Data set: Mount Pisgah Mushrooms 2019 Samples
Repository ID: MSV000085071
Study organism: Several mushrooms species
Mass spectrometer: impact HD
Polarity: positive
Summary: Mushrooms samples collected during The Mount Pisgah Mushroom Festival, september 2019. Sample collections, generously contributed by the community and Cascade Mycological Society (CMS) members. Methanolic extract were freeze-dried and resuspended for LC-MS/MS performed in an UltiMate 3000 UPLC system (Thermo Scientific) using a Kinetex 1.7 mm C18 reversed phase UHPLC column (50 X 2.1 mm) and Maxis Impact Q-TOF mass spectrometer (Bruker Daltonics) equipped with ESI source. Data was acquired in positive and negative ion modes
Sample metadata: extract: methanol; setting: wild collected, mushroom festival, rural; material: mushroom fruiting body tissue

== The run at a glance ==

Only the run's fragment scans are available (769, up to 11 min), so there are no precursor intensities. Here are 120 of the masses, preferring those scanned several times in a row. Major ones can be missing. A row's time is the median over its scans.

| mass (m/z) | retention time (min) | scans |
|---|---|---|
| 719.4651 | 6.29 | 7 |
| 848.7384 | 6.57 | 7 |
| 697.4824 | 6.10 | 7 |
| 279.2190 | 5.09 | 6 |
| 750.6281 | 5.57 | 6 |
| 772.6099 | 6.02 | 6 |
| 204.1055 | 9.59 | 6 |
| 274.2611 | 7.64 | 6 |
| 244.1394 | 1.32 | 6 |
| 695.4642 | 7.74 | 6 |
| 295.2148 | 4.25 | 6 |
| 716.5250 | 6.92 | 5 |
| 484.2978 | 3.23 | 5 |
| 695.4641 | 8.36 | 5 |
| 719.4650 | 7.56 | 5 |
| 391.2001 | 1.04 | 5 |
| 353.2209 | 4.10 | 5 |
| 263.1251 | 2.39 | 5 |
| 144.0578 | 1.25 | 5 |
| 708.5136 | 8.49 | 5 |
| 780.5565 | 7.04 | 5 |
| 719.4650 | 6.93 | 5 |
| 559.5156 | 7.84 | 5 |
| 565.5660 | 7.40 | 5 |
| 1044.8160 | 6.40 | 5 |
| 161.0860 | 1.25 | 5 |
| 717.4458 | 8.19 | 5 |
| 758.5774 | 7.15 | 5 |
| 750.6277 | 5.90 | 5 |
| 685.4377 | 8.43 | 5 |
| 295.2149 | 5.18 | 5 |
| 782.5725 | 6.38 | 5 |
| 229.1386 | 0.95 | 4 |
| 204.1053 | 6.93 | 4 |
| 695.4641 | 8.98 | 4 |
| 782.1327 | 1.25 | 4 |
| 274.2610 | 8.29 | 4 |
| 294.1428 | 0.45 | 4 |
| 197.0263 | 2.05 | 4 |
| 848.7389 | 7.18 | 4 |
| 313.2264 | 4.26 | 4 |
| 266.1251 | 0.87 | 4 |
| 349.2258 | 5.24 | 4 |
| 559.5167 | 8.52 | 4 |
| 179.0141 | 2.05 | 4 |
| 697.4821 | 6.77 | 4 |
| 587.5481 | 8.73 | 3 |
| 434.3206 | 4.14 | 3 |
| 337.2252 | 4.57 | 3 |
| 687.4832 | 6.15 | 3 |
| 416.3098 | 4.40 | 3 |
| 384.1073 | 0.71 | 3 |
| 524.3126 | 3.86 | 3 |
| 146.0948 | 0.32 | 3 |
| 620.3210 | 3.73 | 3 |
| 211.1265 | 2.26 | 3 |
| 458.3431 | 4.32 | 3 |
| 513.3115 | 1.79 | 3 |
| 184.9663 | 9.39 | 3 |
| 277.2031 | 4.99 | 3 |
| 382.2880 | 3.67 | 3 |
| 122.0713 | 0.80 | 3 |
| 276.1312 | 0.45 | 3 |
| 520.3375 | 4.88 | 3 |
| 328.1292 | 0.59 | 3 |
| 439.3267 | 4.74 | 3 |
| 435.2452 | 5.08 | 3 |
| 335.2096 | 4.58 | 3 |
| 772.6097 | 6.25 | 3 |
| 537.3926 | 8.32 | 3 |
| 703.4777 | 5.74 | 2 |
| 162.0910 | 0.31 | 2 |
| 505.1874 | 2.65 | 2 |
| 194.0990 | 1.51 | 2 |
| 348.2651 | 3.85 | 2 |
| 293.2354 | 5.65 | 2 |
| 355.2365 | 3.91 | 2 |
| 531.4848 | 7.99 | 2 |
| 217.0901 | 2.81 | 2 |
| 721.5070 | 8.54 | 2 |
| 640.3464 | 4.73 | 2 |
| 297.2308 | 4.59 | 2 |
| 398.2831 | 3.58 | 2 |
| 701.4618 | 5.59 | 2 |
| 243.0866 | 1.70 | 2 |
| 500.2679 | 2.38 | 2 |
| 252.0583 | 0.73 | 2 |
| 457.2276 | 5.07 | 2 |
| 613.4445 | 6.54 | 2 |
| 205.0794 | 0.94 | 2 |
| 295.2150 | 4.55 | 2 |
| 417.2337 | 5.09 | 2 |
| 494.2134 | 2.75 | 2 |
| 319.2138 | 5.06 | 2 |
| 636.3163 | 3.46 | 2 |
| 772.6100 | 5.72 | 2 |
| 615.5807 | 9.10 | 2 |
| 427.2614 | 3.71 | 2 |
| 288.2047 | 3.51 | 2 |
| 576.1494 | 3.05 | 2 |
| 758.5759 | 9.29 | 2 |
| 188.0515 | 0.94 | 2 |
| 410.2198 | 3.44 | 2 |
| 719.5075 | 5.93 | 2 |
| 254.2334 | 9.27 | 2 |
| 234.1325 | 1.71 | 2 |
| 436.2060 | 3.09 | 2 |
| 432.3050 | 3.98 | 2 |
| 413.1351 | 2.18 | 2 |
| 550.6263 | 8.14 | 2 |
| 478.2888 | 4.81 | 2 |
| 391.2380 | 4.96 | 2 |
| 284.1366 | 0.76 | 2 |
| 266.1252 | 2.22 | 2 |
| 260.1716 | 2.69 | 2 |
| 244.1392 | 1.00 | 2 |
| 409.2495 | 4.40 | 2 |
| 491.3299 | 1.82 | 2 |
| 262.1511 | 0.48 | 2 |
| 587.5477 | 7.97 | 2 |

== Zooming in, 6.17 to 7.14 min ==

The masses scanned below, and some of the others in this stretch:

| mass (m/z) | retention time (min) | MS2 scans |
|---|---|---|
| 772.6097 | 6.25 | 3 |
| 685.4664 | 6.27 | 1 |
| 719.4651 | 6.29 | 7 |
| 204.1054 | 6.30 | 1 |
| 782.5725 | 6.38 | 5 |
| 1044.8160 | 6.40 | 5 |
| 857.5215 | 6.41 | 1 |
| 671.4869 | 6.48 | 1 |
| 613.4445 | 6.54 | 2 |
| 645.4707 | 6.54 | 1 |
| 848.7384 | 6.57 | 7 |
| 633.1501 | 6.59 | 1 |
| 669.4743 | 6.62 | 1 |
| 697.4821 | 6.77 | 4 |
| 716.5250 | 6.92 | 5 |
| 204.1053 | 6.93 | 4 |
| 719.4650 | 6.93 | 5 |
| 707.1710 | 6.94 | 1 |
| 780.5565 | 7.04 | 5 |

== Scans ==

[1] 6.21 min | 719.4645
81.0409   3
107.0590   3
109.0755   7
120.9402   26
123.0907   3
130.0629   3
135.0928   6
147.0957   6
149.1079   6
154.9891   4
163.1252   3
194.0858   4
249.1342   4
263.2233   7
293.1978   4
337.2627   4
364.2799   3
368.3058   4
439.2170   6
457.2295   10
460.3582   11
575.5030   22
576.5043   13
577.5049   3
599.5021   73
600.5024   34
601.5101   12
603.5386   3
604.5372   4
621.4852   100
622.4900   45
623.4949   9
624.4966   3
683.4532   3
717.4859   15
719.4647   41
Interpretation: Tentative composition C39H69NaO8P+. Estimated probability 0.51.
Peak formulas, by exact mass: 154.9891 C6H4O3P+; 599.5021 C37H68NaO4+; 621.4852 C39H66NaO4+ loss of H3PO4; 719.4647 C39H69NaO8P+ (precursor)

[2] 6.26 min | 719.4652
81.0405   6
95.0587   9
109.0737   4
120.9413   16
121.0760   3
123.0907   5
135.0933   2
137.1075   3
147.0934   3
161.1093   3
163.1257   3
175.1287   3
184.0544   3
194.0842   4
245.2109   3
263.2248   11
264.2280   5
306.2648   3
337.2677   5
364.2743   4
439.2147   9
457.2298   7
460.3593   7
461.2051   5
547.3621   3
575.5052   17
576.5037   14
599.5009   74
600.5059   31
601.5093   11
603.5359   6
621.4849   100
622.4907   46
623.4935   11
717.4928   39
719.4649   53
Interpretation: Tentative composition C39H69NaO8P+. Estimated probability 0.51.
Peak formulas, by exact mass: 461.2051 C23H35NaO6P+; 575.5052 C37H67O4+; 599.5009 C37H68NaO4+; 621.4849 C39H66NaO4+ loss of H3PO4; 719.4649 C39H69NaO8P+ (precursor)

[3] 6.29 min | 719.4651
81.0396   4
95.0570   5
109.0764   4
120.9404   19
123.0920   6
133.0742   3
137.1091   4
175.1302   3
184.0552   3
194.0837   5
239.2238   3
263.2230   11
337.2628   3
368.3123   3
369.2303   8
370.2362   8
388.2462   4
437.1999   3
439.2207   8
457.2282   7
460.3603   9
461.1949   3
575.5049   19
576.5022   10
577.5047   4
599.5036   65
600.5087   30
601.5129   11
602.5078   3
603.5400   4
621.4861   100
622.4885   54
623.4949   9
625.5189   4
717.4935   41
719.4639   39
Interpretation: C39H69NaO8P+; most likely C39H69O8P as [M+Na]+. No structure assigned. Estimated probability 0.85.
Peak formulas, by exact mass: 263.2230 C14H31O4+; 439.2207 C21H37NaO6P+; 575.5049 C37H67O4+; 599.5036 C37H68NaO4+; 621.4861 C39H66NaO4+ loss of H3PO4; 719.4639 C39H69NaO8P+ (precursor)

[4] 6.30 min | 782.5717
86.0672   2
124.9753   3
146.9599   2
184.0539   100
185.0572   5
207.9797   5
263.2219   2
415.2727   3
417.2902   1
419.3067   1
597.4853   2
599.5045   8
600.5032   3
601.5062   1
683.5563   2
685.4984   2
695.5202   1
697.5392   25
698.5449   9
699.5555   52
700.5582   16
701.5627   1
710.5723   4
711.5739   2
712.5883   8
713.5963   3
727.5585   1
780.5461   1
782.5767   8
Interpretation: Tentative composition C44H81NO8P+. Another ion of the same compound would help confirm this.

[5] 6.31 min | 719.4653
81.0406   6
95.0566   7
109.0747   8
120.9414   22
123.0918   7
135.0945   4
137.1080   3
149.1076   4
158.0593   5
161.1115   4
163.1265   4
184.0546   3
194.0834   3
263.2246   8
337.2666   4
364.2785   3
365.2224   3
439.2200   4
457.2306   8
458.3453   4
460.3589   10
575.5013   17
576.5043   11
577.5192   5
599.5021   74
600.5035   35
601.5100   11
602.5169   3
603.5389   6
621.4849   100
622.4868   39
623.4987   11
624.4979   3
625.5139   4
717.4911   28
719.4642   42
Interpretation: Tentative composition C39H69NaO8P+. Estimated probability 0.51.
Peak formulas, by exact mass: 439.2200 C21H37NaO6P+; 457.2306 C21H39NaO7P+; 577.5192 C37H69O4+; 599.5021 C37H68NaO4+; 621.4849 C39H66NaO4+ loss of H3PO4; 623.4987 C39H68NaO4+ loss of HO4P; 719.4642 C39H69NaO8P+ (precursor)

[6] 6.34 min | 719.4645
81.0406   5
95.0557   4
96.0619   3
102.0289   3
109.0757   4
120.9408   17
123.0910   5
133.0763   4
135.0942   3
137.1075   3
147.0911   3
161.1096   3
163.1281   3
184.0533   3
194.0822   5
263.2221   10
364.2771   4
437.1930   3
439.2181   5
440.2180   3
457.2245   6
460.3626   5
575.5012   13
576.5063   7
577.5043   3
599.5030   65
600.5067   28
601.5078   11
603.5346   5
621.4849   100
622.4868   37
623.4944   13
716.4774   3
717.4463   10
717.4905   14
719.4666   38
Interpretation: Tentative composition C39H69NaO8P+. Estimated probability 0.51.
Peak formulas, by exact mass: 263.2221 C14H31O4+; 599.5030 C37H68NaO4+; 621.4849 C39H66NaO4+ loss of H3PO4; 719.4666 C39H69NaO8P+ (precursor)

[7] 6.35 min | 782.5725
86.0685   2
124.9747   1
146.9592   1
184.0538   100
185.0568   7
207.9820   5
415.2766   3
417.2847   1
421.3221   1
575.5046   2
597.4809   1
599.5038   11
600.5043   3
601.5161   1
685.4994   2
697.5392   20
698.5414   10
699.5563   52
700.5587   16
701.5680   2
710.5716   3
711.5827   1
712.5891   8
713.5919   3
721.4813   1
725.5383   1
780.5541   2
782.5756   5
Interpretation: Tentative composition C44H81NO8P+. Another ion of the same compound would help confirm this.

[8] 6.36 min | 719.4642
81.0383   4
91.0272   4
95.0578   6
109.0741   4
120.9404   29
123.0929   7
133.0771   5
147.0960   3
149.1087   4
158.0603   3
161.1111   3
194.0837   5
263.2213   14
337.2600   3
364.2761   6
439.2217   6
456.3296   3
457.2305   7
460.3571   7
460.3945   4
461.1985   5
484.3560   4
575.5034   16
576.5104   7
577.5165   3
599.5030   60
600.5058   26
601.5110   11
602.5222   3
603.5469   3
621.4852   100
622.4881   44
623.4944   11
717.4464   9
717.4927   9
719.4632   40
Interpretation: Tentative composition C39H69NaO8P+. Estimated probability 0.51.
Peak formulas, by exact mass: 263.2213 C14H31O4+; 439.2217 C21H37NaO6P+; 457.2305 C21H39NaO7P+; 599.5030 C37H68NaO4+; 621.4852 C39H66NaO4+ loss of H3PO4; 719.4632 C39H69NaO8P+ (precursor)

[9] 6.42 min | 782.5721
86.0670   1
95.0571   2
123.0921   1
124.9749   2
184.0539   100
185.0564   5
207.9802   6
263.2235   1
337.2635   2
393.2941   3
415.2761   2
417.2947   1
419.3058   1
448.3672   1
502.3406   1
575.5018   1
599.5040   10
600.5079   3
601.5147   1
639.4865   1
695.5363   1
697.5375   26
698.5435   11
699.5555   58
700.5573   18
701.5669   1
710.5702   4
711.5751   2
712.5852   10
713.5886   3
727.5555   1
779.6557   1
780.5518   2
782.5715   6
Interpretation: Tentative composition C44H81NO8P+. Another ion of the same compound would help confirm this.

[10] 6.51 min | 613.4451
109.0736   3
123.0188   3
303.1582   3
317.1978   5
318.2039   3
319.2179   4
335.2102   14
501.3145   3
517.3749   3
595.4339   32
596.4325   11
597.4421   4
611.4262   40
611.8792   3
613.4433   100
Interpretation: Tentative composition C38H61O6+. A better scan would help confirm this.

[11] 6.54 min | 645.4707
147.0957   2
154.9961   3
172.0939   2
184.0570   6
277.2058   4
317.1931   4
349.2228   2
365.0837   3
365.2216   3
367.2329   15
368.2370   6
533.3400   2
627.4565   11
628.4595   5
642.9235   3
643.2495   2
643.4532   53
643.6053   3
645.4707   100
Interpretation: C37H66NaO7+; most likely C37H66O7 as [M+Na]+. No structure assigned.

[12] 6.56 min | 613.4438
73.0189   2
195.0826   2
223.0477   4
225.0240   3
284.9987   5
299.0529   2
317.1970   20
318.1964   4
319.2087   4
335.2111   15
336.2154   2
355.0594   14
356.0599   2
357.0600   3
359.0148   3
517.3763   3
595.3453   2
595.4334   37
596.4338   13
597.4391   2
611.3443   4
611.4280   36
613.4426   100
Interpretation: Tentative composition C38H61O6+. A better scan would help confirm this.

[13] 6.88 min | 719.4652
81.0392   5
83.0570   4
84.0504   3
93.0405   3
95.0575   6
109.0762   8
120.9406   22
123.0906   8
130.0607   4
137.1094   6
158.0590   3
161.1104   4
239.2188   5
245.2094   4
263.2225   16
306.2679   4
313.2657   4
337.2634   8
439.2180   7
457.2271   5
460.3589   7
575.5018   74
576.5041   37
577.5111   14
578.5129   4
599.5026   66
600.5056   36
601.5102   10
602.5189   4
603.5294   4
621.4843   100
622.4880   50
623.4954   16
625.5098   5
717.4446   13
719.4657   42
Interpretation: Likely the lipid PA 36:4 (C39H69O8P, [M+Na]+). A better scan would help confirm this. Estimated probability 0.86.
Peak formulas, by exact mass: 263.2225 C14H31O4+; 599.5026 C37H68NaO4+; 621.4843 C39H66NaO4+ loss of H3PO4; 719.4657 C39H69NaO8P+ (precursor)

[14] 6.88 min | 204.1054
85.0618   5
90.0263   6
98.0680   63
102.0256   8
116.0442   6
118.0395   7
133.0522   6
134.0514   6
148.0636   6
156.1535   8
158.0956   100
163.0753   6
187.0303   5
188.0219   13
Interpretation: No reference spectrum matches. No confident formula.

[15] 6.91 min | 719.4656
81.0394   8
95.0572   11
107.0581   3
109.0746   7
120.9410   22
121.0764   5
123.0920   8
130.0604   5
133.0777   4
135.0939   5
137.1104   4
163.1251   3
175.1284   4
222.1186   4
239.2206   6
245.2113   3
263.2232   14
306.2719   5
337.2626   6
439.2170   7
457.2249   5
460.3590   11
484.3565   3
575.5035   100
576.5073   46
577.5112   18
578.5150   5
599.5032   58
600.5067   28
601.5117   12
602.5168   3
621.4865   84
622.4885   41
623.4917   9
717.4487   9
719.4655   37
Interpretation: Likely the lipid PA 36:4 (C39H69O8P, [M+Na]+). A better scan would help confirm this. Estimated probability 0.85.
Peak formulas, by exact mass: 599.5032 C37H68NaO4+; 621.4865 C39H66NaO4+ loss of H3PO4; 719.4655 C39H69NaO8P+ (precursor)

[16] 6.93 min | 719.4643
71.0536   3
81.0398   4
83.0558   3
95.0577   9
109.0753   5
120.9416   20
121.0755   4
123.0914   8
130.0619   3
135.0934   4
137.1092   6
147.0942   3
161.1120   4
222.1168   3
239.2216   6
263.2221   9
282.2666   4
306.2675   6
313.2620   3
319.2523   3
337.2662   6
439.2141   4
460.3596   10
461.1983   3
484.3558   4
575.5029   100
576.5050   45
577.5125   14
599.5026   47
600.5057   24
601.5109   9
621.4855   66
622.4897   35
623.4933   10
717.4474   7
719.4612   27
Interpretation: C39H69NaO8P+; most likely C39H69O8P as [M+Na]+. No structure assigned. A better scan would help confirm this. Estimated probability 0.84.
Peak formulas, by exact mass: 263.2221 C14H31O4+; 599.5026 C37H68NaO4+; 621.4855 C39H66NaO4+ loss of H3PO4; 622.4897 C39H67NaO4+•; 719.4612 C39H69NaO8P+ (precursor)

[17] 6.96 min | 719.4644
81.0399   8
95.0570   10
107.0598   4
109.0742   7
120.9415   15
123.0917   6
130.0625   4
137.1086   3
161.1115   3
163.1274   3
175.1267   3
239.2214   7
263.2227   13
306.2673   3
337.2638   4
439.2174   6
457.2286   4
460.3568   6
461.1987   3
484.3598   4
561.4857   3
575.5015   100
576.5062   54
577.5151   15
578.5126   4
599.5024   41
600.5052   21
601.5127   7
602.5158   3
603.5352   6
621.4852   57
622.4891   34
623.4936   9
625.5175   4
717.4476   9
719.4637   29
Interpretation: Tentative composition C39H69NaO8P+. A better scan would help confirm this.

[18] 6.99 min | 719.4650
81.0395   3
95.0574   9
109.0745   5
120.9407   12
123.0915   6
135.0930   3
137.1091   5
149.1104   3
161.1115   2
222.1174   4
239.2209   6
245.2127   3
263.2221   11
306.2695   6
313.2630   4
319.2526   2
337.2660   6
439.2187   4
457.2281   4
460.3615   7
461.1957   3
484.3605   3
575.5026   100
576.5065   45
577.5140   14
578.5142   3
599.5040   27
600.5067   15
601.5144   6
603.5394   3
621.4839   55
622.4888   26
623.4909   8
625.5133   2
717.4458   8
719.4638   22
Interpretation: C39H69NaO8P+; most likely C39H69O8P as [M+Na]+. No structure assigned. A better scan would help confirm this. Estimated probability 0.84.
Peak formulas, by exact mass: 263.2221 C14H31O4+; 599.5040 C37H68NaO4+; 621.4839 C39H66NaO4+ loss of H3PO4; 719.4638 C39H69NaO8P+ (precursor)

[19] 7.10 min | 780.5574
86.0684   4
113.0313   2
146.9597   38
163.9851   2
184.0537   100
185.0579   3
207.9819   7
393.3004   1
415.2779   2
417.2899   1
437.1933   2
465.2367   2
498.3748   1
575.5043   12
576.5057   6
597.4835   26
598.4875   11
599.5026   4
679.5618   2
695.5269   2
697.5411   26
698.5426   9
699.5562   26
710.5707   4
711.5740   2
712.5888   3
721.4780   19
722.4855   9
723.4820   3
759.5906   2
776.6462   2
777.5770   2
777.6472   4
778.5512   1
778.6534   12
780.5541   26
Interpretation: Tentative composition C44H79NO8P+. A better scan would help confirm this.

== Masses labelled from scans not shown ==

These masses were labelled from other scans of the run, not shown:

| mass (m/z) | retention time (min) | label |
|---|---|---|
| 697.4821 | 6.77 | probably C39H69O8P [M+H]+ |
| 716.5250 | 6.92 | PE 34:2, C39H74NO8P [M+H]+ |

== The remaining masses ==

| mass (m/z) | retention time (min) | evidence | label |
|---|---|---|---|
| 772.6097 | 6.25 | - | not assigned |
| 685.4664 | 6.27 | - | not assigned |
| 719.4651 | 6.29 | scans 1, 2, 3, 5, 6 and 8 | probably C39H69O8P [M+Na]+ |
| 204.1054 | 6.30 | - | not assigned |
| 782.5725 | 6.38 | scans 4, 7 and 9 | tentatively C44H81NO8P+ |
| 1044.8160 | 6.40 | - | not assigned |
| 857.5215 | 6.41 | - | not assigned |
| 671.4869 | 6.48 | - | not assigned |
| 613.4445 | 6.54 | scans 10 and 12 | tentatively C38H61O6+ |
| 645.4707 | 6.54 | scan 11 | probably C37H66O7 [M+Na]+ |
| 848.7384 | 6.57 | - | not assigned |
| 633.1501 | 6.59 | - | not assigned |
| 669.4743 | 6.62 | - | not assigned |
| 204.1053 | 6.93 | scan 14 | not assigned |
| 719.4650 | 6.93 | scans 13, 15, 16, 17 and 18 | likely PA 36:4, C39H69O8P [M+Na]+ |
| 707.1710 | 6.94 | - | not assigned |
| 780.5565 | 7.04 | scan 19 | tentatively C44H79NO8P+ |